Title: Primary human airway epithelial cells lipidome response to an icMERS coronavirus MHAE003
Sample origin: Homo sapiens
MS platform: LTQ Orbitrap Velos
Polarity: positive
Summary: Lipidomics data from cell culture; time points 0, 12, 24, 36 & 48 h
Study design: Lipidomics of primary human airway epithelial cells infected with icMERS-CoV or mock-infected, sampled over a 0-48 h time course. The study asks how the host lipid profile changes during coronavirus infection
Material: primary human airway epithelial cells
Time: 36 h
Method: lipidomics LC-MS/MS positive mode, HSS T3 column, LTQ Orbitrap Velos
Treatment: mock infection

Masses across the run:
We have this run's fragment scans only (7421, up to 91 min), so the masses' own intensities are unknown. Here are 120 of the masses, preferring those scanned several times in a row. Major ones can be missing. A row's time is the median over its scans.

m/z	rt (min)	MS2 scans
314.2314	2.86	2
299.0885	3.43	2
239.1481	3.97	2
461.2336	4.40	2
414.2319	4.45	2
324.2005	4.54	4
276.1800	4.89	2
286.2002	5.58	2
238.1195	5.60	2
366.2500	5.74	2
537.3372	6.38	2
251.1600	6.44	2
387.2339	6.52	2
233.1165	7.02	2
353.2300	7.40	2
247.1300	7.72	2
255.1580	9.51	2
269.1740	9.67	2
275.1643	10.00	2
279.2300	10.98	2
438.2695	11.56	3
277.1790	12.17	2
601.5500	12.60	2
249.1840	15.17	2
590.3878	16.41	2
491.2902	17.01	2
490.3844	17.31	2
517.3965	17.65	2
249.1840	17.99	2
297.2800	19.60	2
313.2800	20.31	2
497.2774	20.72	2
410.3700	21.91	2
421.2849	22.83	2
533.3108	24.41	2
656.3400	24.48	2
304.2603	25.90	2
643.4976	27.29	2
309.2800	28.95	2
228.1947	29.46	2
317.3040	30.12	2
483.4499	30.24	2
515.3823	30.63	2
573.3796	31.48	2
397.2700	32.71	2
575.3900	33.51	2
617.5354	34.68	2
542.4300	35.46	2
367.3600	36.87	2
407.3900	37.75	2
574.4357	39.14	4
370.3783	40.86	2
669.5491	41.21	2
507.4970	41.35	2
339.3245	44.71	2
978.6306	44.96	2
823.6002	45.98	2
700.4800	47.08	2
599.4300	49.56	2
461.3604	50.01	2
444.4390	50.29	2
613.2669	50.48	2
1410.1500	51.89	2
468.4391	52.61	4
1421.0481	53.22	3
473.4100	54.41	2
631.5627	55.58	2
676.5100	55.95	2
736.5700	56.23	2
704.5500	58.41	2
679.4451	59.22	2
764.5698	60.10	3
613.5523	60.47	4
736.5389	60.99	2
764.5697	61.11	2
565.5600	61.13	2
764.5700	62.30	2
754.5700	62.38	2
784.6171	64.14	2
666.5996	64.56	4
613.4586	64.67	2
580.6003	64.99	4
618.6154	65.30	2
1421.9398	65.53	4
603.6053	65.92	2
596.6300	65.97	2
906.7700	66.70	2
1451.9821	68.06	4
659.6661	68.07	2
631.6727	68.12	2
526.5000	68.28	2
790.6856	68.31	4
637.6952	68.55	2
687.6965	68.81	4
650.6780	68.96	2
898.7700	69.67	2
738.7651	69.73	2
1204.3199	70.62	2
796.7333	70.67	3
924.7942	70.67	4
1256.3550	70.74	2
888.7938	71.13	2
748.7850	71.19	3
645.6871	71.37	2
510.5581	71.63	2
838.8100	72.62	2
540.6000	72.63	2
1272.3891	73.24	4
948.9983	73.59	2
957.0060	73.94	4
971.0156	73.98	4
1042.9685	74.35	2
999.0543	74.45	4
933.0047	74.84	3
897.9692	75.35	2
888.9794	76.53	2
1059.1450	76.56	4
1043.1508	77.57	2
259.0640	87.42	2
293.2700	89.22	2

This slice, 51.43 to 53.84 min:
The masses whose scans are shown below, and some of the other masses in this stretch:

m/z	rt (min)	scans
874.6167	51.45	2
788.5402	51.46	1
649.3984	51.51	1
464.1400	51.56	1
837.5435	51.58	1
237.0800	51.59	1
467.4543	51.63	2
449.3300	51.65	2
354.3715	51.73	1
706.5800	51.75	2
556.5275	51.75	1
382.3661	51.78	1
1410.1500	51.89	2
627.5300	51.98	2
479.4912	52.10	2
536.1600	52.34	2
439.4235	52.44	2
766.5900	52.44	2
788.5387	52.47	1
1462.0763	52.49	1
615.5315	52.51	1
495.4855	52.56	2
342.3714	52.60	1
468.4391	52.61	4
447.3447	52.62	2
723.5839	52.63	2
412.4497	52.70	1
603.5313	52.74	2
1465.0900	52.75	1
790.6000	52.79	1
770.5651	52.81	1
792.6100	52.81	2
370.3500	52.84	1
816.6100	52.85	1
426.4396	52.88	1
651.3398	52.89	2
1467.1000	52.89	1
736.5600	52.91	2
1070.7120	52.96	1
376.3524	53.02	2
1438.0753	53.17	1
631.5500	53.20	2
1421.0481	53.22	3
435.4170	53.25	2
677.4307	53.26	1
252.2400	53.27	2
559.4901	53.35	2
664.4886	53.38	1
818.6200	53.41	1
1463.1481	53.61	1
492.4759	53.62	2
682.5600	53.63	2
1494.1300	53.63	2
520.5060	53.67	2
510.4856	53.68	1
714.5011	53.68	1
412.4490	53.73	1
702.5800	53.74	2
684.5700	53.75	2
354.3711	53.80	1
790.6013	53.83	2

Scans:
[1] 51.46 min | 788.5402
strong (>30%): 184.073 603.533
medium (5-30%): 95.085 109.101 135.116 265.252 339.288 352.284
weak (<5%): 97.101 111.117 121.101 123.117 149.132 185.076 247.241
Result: Assigned ions: 603.533 C39H71O4+, 339.288 C21H39O3+, 265.252 C18H33O+, 95.085 C7H11+. Lipid: PS 36:2 (C42H78NO10P, [M+H]+).

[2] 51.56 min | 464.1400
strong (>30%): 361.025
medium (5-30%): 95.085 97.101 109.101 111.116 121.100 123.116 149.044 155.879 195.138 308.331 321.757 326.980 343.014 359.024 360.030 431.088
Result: Small ions: 123.116 C9H15+, 111.116 C8H15+, 109.101 C8H13+, 97.101 C7H13+, 95.085 C7H11+. Tentative formulas, best first: C18H26NO13+, score 0.17. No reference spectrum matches.

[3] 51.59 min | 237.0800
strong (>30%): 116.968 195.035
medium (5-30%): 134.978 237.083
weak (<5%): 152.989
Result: Reads as inorganic or metal-containing ion.

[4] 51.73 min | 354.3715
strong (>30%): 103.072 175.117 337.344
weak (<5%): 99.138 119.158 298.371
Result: Tentative composition C23H48NO+.

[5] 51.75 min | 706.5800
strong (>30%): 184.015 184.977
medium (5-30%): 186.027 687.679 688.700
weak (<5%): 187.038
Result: Tentative formulas, best first: C38H81N3O6P+, score 0.09. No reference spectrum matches.

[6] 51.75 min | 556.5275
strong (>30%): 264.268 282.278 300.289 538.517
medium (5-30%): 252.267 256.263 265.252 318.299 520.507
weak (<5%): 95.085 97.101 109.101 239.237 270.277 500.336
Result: Fragments: 538.517 C34H68NO3+, 300.289 C18H38NO2+, 282.278 C18H36NO+, 264.268 C18H34N+. Likely formula C34H69NO4 ([M+H]+, ion C34H70NO4+). Class: Sphingolipids.

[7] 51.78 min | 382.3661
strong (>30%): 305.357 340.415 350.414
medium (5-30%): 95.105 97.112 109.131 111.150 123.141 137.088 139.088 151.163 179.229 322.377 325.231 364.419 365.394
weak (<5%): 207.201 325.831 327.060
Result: Tentative composition C24H48NO2+. This scan alone may not settle the call. Much of the strong signal is not assigned to this ion.

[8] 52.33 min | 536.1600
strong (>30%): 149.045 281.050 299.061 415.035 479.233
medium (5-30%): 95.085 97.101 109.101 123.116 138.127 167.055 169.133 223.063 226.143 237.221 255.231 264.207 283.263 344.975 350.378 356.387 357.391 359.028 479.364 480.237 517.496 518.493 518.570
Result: Small ions: 138.127 C9H16N+, 123.116 C9H15+, 109.101 C8H13+, 97.101 C7H13+, 95.085 C7H11+. No formula scored well. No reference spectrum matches.

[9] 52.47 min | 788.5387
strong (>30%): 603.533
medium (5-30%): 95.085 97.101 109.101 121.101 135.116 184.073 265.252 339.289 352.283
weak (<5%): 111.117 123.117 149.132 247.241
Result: Assigned ions: 603.533 C39H71O4+, 265.252 C18H33O+, 95.085 C7H11+. Lipid: PS 36:2 (C42H78NO10P, [M+H]+).

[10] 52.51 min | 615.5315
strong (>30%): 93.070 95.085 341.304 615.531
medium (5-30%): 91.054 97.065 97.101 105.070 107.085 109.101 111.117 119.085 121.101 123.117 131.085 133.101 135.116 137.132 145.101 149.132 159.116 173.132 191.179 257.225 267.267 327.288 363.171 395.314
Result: Assigned product ions: 341.304 C21H41O3+, 121.101 C9H13+, 109.101 C8H13+, 107.085 C8H11+, 95.085 C7H11+, 93.070 C7H9+. Tentative composition C40H71O4+. Class: Glycerolipids.

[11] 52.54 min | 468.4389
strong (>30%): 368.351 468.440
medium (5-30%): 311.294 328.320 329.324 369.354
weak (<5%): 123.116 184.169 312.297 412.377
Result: Fragments: 368.351 C23H46NO2+, 328.320 C20H42NO2+. Tentatively CCCCCCCCCCCCCCCCCC(=O)OCCN1C(C)(C)CC(O)CC1(C)C or a related isomer (C29H57NO3, [M+H]+). Class: Fatty Acyls.

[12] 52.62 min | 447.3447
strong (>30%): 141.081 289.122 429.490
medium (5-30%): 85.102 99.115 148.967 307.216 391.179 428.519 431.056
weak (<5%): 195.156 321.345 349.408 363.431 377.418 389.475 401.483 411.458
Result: Tentative composition C28H47O4+. Much of the strong signal is not assigned to this ion.

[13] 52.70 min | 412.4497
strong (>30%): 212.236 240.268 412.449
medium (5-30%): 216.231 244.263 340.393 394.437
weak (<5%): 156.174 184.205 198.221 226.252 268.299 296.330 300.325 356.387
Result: Assigned ions: 394.437 C27H56N+, 340.393 C23H50N+, 244.263 C15H34NO+, 240.268 C16H34N+, 216.231 C13H30NO+, 212.236 C14H30N+. Likely formula C27H57NO ([M+H]+, ion C27H58NO+). Class: Organonitrogen compounds.

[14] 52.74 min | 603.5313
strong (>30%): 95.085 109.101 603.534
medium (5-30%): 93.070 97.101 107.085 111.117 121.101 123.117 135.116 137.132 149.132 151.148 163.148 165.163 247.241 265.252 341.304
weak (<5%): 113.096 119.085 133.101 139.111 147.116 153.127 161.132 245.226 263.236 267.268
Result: Fragment formulas: 265.252 C18H33O+, 135.116 C10H15+, 121.101 C9H13+, 109.101 C8H13+, 97.101 C7H13+, 95.085 C7H11+. Likely formula C39H72O5 ([M+H-H2O]+, ion C39H71O4+). Class: Glycerolipids.

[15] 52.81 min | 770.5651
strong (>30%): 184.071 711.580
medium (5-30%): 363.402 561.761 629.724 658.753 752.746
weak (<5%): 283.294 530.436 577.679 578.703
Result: Composition C43H81NO8P+; not identified further. Class: Glycerophospholipids.

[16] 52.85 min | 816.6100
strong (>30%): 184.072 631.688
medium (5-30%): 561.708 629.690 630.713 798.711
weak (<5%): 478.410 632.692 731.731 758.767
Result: Tentative composition C45H87NO9P+. Much of the strong signal is not assigned to this ion.

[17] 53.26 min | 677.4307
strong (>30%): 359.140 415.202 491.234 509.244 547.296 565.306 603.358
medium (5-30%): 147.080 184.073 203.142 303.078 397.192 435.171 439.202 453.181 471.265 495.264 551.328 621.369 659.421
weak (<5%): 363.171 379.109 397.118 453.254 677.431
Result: Precursor loses H2O to 659.421, C4H8 to 621.369. Tentative composition C42H62O5P+.

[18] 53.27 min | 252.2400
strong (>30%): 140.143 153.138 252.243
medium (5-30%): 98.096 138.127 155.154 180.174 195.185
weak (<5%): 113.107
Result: Assigned ions: 195.185 C12H23N2+, 180.174 C12H22N+, 153.138 C9H17N2+, 140.143 C9H18N+. Likely formula C15H29N3 ([M+H]+, ion C15H30N3+).

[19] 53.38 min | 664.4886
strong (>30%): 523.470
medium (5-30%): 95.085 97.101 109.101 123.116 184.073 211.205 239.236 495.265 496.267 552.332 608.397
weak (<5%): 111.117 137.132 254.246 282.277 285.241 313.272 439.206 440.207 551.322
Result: Assigned product ions: 523.470 C33H63O4+, 184.073 C5H15NO4P+, 95.085 C7H11+. Composition C35H71NO8P+; not identified further. Class: Glycerophospholipids.

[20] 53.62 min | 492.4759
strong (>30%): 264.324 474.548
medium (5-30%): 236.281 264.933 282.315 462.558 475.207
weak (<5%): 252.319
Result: Composition C32H62NO2+; not identified further. This scan alone may not settle the call. Much of the strong signal is not assigned to this ion.

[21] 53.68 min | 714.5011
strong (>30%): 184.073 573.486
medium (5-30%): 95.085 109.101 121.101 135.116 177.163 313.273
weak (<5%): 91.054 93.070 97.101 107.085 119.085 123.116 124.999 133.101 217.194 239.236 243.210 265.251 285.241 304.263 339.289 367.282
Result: Assigned ions: 573.486 C37H65O4+, 313.273 C19H37O3+, 184.073 C5H15NO4P+, 121.101 C9H13+, 109.101 C8H13+, 95.085 C7H11+. Composition C39H73NO8P+; not identified further. Class: Glycerophospholipids.

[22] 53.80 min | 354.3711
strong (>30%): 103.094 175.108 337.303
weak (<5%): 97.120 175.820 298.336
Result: Tentative composition C23H48NO+. This scan alone may not settle the call. Much of the strong signal is not assigned to this ion.

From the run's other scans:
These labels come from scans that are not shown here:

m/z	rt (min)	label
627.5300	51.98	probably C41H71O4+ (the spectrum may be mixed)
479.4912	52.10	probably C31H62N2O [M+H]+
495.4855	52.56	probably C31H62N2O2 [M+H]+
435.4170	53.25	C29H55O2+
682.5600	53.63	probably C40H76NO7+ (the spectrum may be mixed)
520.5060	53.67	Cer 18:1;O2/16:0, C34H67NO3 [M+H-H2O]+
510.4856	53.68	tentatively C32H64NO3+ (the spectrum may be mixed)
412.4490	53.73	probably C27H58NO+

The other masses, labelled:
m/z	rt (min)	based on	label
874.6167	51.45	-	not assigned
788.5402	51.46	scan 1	PS 36:2, C42H78NO10P [M+H]+
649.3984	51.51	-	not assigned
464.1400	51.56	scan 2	not assigned
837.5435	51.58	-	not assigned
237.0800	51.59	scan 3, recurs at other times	probably an inorganic or metal-containing ion (perhaps background, or a peak's tail)
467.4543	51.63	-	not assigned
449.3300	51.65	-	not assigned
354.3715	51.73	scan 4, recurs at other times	tentatively C23H48NO+ (perhaps background, or a peak's tail)
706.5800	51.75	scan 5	not assigned
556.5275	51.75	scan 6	probably C34H69NO4 [M+H]+
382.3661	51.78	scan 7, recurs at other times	tentatively C24H48NO2+ (the spectrum may be mixed) (perhaps background, or a peak's tail)
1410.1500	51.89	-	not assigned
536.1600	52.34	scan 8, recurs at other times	not assigned (perhaps background, or a peak's tail)
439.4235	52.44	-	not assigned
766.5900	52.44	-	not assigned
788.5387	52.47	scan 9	PS 36:2, C42H78NO10P [M+H]+
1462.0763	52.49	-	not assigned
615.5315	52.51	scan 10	tentatively C40H71O4+
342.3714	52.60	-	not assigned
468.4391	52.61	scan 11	tentatively CCCCCCCCCCCCCCCCCC(=O)OCCN1C(C)(C)CC(O)CC1(C)C or an isomer, C29H57NO3 [M+H]+, usually a lab contaminant
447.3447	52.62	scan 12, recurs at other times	tentatively C28H47O4+ (the spectrum may be mixed) (perhaps background, or a peak's tail)
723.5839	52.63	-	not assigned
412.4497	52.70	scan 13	probably C27H57NO [M+H]+
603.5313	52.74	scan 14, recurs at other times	probably C39H72O5 [M+H-H2O]+ (perhaps background, or a peak's tail)
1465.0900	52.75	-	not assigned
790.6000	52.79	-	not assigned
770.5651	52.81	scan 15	C43H81NO8P+
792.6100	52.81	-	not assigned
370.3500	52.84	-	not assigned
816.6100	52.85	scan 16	tentatively C45H87NO9P+ (the spectrum may be mixed)
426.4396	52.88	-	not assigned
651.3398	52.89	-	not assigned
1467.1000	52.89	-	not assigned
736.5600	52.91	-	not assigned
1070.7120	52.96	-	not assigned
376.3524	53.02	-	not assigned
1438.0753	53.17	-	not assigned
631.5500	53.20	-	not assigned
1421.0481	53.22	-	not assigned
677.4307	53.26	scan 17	tentatively C42H62O5P+
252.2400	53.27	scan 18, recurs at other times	probably C15H29N3 [M+H]+ (perhaps background, or a peak's tail)
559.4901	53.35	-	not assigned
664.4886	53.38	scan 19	C35H71NO8P+
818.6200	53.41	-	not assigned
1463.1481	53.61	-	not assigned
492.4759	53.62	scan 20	probably C32H62NO2+ (the spectrum may be mixed)
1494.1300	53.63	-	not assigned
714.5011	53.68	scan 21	C39H73NO8P+
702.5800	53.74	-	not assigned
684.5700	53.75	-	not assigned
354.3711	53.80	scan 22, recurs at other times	tentatively C23H48NO+ (the spectrum may be mixed) (perhaps background, or a peak's tail)
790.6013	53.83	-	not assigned